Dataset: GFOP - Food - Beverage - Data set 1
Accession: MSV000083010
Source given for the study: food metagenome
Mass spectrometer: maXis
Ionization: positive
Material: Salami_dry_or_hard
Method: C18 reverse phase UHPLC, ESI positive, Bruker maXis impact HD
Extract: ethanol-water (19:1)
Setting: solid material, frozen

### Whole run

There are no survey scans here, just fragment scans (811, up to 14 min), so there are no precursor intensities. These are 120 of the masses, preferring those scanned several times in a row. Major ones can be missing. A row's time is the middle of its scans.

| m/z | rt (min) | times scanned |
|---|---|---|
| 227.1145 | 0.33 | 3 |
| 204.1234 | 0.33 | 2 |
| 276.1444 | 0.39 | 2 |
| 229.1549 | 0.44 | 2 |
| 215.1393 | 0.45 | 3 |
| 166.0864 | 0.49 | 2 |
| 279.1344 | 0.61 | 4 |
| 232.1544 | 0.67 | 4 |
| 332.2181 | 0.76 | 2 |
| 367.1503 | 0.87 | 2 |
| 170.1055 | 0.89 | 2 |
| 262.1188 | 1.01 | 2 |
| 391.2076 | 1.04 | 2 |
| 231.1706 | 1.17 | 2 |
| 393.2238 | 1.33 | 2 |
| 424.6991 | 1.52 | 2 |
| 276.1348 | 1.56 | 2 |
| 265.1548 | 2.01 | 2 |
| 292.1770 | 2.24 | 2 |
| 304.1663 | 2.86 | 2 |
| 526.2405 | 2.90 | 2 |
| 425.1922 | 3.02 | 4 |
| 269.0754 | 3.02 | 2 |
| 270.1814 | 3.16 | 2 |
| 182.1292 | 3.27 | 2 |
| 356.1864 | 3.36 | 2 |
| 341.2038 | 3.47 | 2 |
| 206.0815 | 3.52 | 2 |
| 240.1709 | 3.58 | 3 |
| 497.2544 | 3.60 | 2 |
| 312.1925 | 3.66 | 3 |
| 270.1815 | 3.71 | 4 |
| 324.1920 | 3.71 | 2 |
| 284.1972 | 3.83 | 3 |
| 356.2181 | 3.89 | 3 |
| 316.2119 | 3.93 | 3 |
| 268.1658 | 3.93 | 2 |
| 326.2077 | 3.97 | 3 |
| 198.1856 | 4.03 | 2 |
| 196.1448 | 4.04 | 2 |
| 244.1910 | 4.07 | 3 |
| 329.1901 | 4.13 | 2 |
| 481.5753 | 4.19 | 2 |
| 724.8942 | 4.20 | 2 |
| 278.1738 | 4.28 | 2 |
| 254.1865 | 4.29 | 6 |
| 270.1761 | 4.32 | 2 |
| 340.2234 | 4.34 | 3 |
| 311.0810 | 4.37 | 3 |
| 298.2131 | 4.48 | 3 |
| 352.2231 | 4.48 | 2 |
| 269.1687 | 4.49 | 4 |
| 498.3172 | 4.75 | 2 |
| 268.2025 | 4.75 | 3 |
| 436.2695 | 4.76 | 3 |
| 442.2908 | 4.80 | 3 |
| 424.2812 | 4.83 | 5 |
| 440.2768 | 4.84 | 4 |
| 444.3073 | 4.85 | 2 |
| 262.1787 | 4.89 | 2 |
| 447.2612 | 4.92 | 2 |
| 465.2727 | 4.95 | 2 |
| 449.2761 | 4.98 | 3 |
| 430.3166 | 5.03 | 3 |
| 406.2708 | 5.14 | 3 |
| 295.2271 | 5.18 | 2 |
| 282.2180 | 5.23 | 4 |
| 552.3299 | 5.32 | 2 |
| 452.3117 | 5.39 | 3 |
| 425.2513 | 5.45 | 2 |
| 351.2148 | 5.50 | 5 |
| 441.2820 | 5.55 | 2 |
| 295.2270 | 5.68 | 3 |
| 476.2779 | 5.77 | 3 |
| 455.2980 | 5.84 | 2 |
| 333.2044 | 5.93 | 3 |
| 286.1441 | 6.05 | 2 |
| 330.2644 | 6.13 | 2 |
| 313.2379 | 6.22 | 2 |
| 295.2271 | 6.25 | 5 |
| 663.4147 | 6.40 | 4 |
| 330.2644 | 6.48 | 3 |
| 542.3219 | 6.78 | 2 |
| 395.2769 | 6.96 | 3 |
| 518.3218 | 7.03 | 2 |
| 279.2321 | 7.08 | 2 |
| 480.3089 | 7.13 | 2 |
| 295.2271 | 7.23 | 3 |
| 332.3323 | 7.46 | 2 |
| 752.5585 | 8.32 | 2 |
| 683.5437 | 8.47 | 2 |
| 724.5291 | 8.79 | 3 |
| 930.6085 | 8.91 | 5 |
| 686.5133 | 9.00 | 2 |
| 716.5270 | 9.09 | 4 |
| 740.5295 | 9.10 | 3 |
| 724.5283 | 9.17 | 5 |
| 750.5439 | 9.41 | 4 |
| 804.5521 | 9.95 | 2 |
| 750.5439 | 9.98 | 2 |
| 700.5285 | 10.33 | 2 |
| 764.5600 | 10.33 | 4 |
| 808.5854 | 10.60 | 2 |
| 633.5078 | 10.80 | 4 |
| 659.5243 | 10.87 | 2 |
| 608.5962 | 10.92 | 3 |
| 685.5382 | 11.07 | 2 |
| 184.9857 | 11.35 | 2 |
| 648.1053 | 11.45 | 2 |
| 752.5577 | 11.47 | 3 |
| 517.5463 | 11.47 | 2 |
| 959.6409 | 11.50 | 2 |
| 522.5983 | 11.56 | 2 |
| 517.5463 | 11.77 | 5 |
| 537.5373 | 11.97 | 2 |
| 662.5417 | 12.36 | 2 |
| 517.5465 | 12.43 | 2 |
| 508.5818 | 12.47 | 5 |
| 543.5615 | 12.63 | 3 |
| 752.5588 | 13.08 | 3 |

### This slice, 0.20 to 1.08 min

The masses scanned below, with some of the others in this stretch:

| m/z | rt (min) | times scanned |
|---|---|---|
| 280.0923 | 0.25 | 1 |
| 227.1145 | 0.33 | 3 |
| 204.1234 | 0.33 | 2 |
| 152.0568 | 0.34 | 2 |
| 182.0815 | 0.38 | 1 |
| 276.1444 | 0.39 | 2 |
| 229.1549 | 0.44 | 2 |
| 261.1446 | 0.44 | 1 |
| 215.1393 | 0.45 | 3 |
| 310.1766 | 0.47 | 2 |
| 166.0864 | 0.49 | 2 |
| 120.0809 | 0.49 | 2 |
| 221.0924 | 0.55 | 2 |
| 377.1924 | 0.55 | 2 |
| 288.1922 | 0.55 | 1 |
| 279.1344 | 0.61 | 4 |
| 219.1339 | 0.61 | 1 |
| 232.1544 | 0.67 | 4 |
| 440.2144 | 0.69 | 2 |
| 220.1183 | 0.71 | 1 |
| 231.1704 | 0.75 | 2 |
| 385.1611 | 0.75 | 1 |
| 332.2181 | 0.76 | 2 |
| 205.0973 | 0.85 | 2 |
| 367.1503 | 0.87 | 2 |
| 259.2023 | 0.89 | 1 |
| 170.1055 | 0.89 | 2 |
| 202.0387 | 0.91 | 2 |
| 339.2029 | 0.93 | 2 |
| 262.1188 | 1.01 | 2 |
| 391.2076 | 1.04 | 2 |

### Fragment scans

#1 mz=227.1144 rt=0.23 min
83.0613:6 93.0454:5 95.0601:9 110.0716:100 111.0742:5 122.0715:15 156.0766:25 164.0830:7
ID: [M+H]+, C9H14N4O3, NCCC(O)=NC(Cc1cnc[nH]1)C(=O)O, Carnosine [level 2].
Annotated peaks: 83.0613 = C4H7N2+; 93.0454 = C5H5N2+; 95.0601 = C5H7N2+; 110.0716 = C5H8N3+ histidine immonium; 122.0715 = C6H8N3+; 156.0766 = C6H10N3O2+; 164.0830 = C8H10N3O+

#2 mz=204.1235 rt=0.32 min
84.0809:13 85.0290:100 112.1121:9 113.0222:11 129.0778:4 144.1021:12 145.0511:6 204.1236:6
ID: The ion is C9H18NO4+.
Annotated peaks: 84.0809 = C5H10N+; 85.0290 = C4H5O2+; 112.1121 = C7H14N+; 144.1021 = C7H14NO2+; 204.1236 = C9H18NO4+ precursor

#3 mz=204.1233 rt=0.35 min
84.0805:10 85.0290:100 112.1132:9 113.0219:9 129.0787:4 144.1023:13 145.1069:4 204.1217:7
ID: The ion is C9H18NO4+.
Annotated peaks: 84.0805 = C5H10N+; 85.0290 = C4H5O2+; 112.1132 = C7H14N+; 144.1023 = C7H14NO2+; 204.1217 = C9H18NO4+ precursor

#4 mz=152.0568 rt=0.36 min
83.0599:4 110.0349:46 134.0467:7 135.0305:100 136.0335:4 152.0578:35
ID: The ion is C5H6N5O+.
Annotated peaks: 110.0349 = C4H4N3O+; 134.0467 = C5H4N5+; 135.0305 = C5H3N4O+; 152.0578 = C5H6N5O+ precursor

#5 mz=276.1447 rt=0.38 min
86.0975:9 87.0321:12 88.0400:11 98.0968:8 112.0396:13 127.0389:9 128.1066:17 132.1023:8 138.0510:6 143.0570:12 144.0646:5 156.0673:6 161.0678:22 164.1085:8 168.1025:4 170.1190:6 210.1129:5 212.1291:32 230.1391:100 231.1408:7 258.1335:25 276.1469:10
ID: The ion is C12H22NO6+.
Annotated peaks: 86.0975 = C5H12N+; 88.0400 = C3H6NO2+; 98.0968 = C6H12N+; 112.0396 = C5H6NO2+; 127.0389 = C6H7O3+; 128.1066 = C7H14NO+; 132.1023 = C6H14NO2+; 168.1025 = C9H14NO2+; 210.1129 = C11H16NO3+; 212.1291 = C11H18NO3+; 230.1391 = C11H20NO4+; 258.1335 = C12H20NO5+; 276.1469 = C12H22NO6+ precursor
Ranked candidates for C12H23NO7 [M+H-H2O]+: CC(C)CC(NCC(=O)C(O)C(O)C(O)CO)C(=O)O 18%; CC(C)CC(NC(C=O)C(O)C(O)C(O)CO)C(=O)O 16%; not listed 66%

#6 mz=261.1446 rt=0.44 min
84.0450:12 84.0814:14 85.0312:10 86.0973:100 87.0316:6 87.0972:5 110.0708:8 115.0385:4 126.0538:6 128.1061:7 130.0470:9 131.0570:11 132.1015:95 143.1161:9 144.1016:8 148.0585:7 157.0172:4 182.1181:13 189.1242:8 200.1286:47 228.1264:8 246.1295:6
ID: C11H21N2O5+; most likely C11H20N2O5 as [M+H]+. No structure assigned.
Annotated peaks: 84.0450 = C4H6NO+; 84.0814 = C5H10N+; 86.0973 = C5H12N+; 115.0385 = C5H7O3+; 132.1015 = C6H14NO2+; 144.1016 = C7H14NO2+; 182.1181 = C10H16NO2+; 189.1242 = C8H17N2O3+; 200.1286 = C10H18NO3+
Ranked candidates for C11H20N2O5 [M+H]+: gamma-Glutamylleucine, CC(C)CC(NC(=O)CCC(N)C(=O)O)C(=O)O 22%; gamma-Glu-Ile, CCC(C)C(NC(=O)CCC(N)C(=O)O)C(=O)O 9%; 2-[[(4S)-4-amino-4-carboxybutanoyl]amino]hexanoic acid, CCCCC(NC(=O)CCC(N)C(=O)O)C(=O)O 5%; Glu-Leu, CC(C)CC(NC(=O)C(N)CCC(=O)O)C(=O)O 4%; not listed 60%

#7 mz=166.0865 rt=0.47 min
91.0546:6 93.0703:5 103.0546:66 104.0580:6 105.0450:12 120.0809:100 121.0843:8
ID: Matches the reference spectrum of Phenylalanine. Formula C9H11NO2, ion [M+H]+, structure NC(Cc1ccccc1)C(=O)O.
Annotated peaks: 91.0546 = C7H7+ benzyl/tropylium; 93.0703 = C7H9+; 103.0546 = C8H7+; 120.0809 = C8H10N+ phenylalanine immonium

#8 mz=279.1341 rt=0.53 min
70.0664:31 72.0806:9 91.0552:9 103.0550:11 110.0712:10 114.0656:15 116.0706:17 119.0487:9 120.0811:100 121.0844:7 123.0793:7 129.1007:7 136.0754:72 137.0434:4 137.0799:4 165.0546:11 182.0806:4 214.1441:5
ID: C14H19N2O4+; most likely C14H18N2O4 as [M+H]+. No structure assigned.
Annotated peaks: 72.0806 = C4H10N+; 91.0552 = C7H7+; 103.0550 = C8H7+; 116.0706 = C5H10NO2+; 119.0487 = C8H7O+; 120.0811 = C8H10N+; 136.0754 = C8H10NO+; 165.0546 = C9H9O3+; 182.0806 = C9H12NO3+
Ranked candidates for C14H18N2O4 [M+H]+: tyrosyl-proline, NC(Cc1ccc(O)cc1)C(=O)N1CCCC1C(=O)O 28%; prolyltyrosine, O=C(O)C(Cc1ccc(O)cc1)NC(=O)C1CCCN1 5%; not listed 67%

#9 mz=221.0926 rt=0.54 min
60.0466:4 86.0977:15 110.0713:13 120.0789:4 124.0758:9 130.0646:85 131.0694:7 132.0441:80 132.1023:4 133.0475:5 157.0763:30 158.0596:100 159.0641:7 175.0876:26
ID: C11H13N2O3+; most likely C11H12N2O3 as [M+H]+. No structure assigned. Class: Indoles and derivatives.
Annotated peaks: 124.0758 = C7H10NO+; 130.0646 = C9H8N+; 132.0441 = C8H6NO+; 157.0763 = C10H9N2+; 158.0596 = C10H8NO+; 175.0876 = C10H11N2O+
Ranked candidates for C11H12N2O3 [M+H]+: Oxindolylalanine, NC(CC1C(=O)Nc2ccccc21)C(=O)O 39%; 2-amino-3-(3-hydroxyindol-3-yl)propanoic acid, NC(CC1(O)C=Nc2ccccc21)C(=O)O 5%; 2-(3-amino-2-oxo-3,4-dihydro-1H-quinolin-4-yl)acetic acid, NC1C(=O)Nc2ccccc2C1CC(=O)O 4%; NC1CC2(O)C(O)c3ccccc3N2C1=O (in silico) 3%; not listed 49%

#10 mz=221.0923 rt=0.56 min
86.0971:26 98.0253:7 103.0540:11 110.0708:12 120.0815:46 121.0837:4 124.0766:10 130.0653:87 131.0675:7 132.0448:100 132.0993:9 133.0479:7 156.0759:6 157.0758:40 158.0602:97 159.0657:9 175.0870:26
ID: C11H13N2O3+; most likely C11H12N2O3 as [M+H]+. No structure assigned.
Annotated peaks: 103.0540 = C8H7+; 120.0815 = C8H10N+; 124.0766 = C7H10NO+; 130.0653 = C9H8N+; 132.0448 = C8H6NO+; 157.0758 = C10H9N2+; 158.0602 = C10H8NO+; 175.0870 = C10H11N2O+
Ranked candidates for C11H12N2O3 [M+H]+: Oxindolylalanine, NC(CC1C(=O)Nc2ccccc21)C(=O)O 39%; 2-amino-3-(3-hydroxyindol-3-yl)propanoic acid, NC(CC1(O)C=Nc2ccccc21)C(=O)O 5%; 2-(3-amino-2-oxo-3,4-dihydro-1H-quinolin-4-yl)acetic acid, NC1C(=O)Nc2ccccc2C1CC(=O)O 4%; NC1CC2(O)C(O)c3ccccc3N2C1=O (in silico) 3%; not listed 49%

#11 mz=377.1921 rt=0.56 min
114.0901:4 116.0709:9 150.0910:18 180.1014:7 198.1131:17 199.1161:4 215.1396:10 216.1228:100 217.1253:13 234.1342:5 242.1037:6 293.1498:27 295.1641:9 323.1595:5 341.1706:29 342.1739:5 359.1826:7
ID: C16H29N2O8+; most likely C16H28N2O8 as [M+H]+. No structure assigned. Class: Carboxylic acids and derivatives.
Annotated peaks: 116.0709 = C5H10NO2+; 150.0910 = C9H12NO+; 180.1014 = C10H14NO2+; 198.1131 = C10H16NO3+; 215.1396 = C10H19N2O3+; 216.1228 = C10H18NO4+; 234.1342 = C10H20NO5+; 293.1498 = C15H21N2O4+; 323.1595 = C16H23N2O5+; 341.1706 = C16H25N2O6+; 359.1826 = C16H27N2O7+
Ranked candidates for C16H28N2O8 [M+H]+: CC(C)C(NCC(=O)C(O)C(O)C(O)CO)C(=O)N1CCCC1C(=O)O (in silico) 14%; not listed 86%

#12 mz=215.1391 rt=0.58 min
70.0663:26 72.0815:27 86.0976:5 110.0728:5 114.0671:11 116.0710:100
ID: Neutral formula C10H18N2O3 ([M+H]+); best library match Valylproline, SMILES OC(=O)C1CCCN1C(=O)C(N)C(C)C.
Annotated peaks: 72.0815 = C4H10N+ valine immonium; 86.0976 = C5H12N+; 116.0710 = C5H10NO2+

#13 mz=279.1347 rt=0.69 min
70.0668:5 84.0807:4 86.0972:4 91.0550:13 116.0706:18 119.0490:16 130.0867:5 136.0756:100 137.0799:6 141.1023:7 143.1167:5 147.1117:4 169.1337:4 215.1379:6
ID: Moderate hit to tyrosyl-proline, c1cc(CC(N)C(=O)N2CCCC2C(=O)O)ccc1O; C14H18N2O4 as [M+H]+. The formula is firmer than the structure.
Annotated peaks: 84.0807 = C5H10N+; 86.0972 = C5H12N+; 91.0550 = C7H7+; 116.0706 = C5H10NO2+; 119.0490 = C8H7O+; 136.0756 = C8H10NO+

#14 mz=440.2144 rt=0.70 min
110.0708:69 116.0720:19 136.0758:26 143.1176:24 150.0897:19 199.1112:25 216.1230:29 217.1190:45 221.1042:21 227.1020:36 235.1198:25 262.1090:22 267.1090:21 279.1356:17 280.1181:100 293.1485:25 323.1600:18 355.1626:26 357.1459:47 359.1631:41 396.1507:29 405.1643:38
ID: Small ions: 136.0758 C8H10NO+.

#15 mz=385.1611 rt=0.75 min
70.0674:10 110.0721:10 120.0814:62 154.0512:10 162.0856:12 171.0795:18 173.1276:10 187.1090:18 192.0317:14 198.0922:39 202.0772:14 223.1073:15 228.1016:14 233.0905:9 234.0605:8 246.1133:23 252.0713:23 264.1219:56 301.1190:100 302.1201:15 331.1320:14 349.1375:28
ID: C17H25N2O8+; most likely C17H24N2O8 as [M+H]+. No structure assigned.
Annotated peaks: 120.0814 = C8H10N+; 187.1090 = C8H15N2O3+; 198.0922 = C13H12NO+; 202.0772 = C16H10+•; 223.1073 = C11H15N2O3+; 228.1016 = C14H14NO2+; 234.0605 = C8H12NO7+; 246.1133 = C14H16NO3+; 252.0713 = C8H14NO8+; 301.1190 = C16H17N2O4+
Ranked candidates for C17H24N2O8 [M+H]+: O=C(O)CNC(=O)C(Cc1ccccc1)NCC(=O)C(O)C(O)C(O)CO (in silico) 9%; O=C(O)CNC(=O)C(Cc1ccccc1)NCC1(O)OC(CO)C(O)C1O (in silico) 6%; not listed 85%

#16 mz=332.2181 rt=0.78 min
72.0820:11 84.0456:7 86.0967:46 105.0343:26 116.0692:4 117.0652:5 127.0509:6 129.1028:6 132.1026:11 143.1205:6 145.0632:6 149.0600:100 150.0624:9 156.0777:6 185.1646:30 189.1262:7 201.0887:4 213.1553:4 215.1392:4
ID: C15H30N3O5+; most likely C15H29N3O5 as [M+H]+. No structure assigned.
Annotated peaks: 86.0967 = C5H12N+; 105.0343 = C7H5O+; 117.0652 = C4H9N2O2+; 127.0509 = C5H7N2O2+; 129.1028 = C6H13N2O+; 132.1026 = C6H14NO2+; 149.0600 = C9H9O2+; 156.0777 = C6H10N3O2+; 185.1646 = C10H21N2O+; 215.1392 = C10H19N2O3+

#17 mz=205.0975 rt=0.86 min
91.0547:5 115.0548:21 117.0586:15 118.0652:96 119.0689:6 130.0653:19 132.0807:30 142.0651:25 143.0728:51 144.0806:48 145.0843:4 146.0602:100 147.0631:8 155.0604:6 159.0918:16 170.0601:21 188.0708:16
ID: Neutral formula C11H12N2O2 ([M+H]+); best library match Tryptophan, SMILES NC(Cc1c[nH]c2ccccc12)C(=O)O.
Annotated peaks: 91.0547 = C7H7+; 115.0548 = C9H7+; 118.0652 = C8H8N+; 130.0653 = C9H8N+ indolylmethyl (quinolinium); 132.0807 = C9H10N+; 142.0651 = C10H8N+; 143.0728 = C10H9N+•; 144.0806 = C10H10N+; 146.0602 = C9H8NO+; 159.0918 = C10H11N2+ tryptophan immonium; 170.0601 = C11H8NO+; 188.0708 = C11H10NO2+

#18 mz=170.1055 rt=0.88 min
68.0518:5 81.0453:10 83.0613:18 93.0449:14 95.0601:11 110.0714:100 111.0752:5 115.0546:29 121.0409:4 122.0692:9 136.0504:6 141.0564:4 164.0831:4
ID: Small ions: 110.0714 C5H8N3+, 95.0601 C5H7N2+, 93.0449 C5H5N2+, 81.0453 C4H5N2+.

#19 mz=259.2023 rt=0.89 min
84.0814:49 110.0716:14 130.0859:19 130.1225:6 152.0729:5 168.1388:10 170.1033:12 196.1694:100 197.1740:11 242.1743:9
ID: C13H27N2O3+; most likely C13H26N2O3 as [M+H]+. No structure assigned.
Annotated peaks: 84.0814 = C5H10N+; 130.0859 = C6H12NO2+; 130.1225 = C7H16NO+; 168.1388 = C10H18NO+; 196.1694 = C12H22NO+

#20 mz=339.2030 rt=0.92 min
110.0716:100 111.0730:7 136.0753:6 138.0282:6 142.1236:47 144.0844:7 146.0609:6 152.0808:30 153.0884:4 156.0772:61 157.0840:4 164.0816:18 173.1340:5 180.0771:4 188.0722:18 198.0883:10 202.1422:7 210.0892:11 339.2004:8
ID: C16H27N4O4+; most likely C16H26N4O4 as [M+H]+. No structure assigned.
Annotated peaks: 110.0716 = C5H8N3+; 136.0753 = C8H10NO+; 142.1236 = C8H16NO+; 146.0609 = C9H8NO+; 156.0772 = C6H10N3O2+; 164.0816 = C8H10N3O+; 180.0771 = C8H10N3O2+; 198.0883 = C8H12N3O3+; 210.0892 = C11H14O4+•; 339.2004 = C16H27N4O4+ precursor
Ranked candidates for C16H26N4O4 [M+H]+: CC(=O)CCCCCNCCC(=O)NC(Cc1cnc[nH]1)C(=O)O (in silico) 15%; CCCCCCC(=O)NCCC(=O)NC(Cc1cnc[nH]1)C(=O)O (in silico) 3%; not listed 82%

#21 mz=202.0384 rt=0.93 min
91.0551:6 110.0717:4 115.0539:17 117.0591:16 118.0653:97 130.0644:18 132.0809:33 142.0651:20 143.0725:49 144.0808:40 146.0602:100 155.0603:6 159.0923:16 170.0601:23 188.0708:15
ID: No confident match or formula.

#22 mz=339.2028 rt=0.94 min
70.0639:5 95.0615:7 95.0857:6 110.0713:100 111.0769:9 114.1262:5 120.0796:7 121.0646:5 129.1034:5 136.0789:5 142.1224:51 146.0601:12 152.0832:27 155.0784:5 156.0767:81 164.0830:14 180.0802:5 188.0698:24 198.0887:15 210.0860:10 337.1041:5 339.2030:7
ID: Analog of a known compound (CCC=CCCCNCCC(=O)NC(Cc1cnc[nH]1)C(=O)O); mass difference +15.9949, +O. (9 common, 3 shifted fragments) That gives C16H26N4O4 ([M+H]+). The link is tentative.
Annotated peaks: 95.0857 = C7H11+; 110.0713 = C5H8N3+; 142.1224 = C8H16NO+; 152.0832 = C9H12O2+•; 156.0767 = C6H10N3O2+; 180.0802 = C13H10N+; 198.0887 = C10H14O4+•; 339.2030 = C16H27N4O4+ precursor

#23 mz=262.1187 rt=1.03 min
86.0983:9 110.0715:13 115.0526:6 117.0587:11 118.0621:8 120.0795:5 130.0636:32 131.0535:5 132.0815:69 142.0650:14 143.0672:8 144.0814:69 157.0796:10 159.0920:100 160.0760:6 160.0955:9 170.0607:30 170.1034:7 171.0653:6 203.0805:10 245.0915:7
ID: [M+H]+ of C13H15N3O3; probably Trp-gly, NC(Cc1c[nH]c2ccccc12)C(=O)NCC(=O)O or a near isomer.
Annotated peaks: 110.0715 = C5H8N3+; 118.0621 = C3H8N3O2+; 132.0815 = C9H10N+; 142.0650 = C10H8N+; 144.0814 = C10H10N+; 159.0920 = C10H11N2+; 160.0760 = C10H10NO+; 170.0607 = C11H8NO+; 245.0915 = C13H13N2O3+

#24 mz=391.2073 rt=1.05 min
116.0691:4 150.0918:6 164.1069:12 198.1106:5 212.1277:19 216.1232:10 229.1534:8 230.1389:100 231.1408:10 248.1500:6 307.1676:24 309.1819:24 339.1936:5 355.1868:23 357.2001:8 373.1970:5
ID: C17H31N2O8+; most likely C17H30N2O8 as [M+H]+. No structure assigned.
Annotated peaks: 150.0918 = C9H12NO+; 164.1069 = C10H14NO+; 212.1277 = C11H18NO3+; 216.1232 = C10H18NO4+; 230.1389 = C11H20NO4+; 248.1500 = C11H22NO5+; 309.1819 = C16H25N2O4+; 355.1868 = C17H27N2O6+; 373.1970 = C17H29N2O7+
Ranked candidates for C17H30N2O8 [M+H]+: CC(C)CC(NCC(=O)C(O)C(O)C(O)CO)C(=O)N1CCCC1C(=O)O (in silico) 17%; CCC(C)C(NCC(=O)C(O)C(O)C(O)CO)C(=O)N1CCCC1C(=O)O (in silico) 3%; not listed 80%

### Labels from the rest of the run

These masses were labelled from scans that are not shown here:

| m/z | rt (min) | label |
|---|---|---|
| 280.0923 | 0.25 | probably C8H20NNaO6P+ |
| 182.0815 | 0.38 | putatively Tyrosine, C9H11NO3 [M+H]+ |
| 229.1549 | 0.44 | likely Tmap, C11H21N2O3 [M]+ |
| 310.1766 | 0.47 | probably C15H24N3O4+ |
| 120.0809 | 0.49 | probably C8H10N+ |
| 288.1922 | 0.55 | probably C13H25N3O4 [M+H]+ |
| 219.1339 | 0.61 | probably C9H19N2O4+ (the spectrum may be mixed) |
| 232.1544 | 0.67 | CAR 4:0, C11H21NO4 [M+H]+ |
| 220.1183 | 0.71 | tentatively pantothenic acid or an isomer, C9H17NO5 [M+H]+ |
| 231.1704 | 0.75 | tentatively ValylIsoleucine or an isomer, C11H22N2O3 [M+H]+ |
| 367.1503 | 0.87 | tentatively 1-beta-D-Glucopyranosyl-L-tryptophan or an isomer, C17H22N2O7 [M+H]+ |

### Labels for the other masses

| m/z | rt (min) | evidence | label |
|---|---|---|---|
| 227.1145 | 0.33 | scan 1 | putatively Carnosine, C9H14N4O3 [M+H]+ |
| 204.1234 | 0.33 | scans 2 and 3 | C9H18NO4+ |
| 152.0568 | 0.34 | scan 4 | C5H6N5O+ |
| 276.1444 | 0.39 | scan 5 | C12H22NO6+ |
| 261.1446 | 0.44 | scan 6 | probably C11H20N2O5 [M+H]+ |
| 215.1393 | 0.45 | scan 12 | putatively Valylproline, C10H18N2O3 [M+H]+ |
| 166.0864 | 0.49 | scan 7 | putatively Phenylalanine, C9H11NO2 [M+H]+ |
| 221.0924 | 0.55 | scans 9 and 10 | probably C11H12N2O3 [M+H]+ |
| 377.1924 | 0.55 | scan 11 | probably C16H28N2O8 [M+H]+ |
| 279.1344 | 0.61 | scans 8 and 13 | tentatively tyrosyl-proline or an isomer, C14H18N2O4 [M+H]+ |
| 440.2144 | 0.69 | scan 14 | unlabelled |
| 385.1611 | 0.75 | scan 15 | probably C17H24N2O8 [M+H]+ |
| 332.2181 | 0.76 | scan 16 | probably C15H29N3O5 [M+H]+ |
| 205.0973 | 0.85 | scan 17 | putatively Tryptophan, C11H12N2O2 [M+H]+ |
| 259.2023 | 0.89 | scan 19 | probably C13H26N2O3 [M+H]+ |
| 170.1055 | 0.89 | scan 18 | unlabelled |
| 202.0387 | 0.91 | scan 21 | unlabelled |
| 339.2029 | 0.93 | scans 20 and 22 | probably C16H26N4O4 [M+H]+ |
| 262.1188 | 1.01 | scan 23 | likely Trp-gly or an isomer, C13H15N3O3 [M+H]+ |
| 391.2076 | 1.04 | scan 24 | probably C17H30N2O8 [M+H]+ |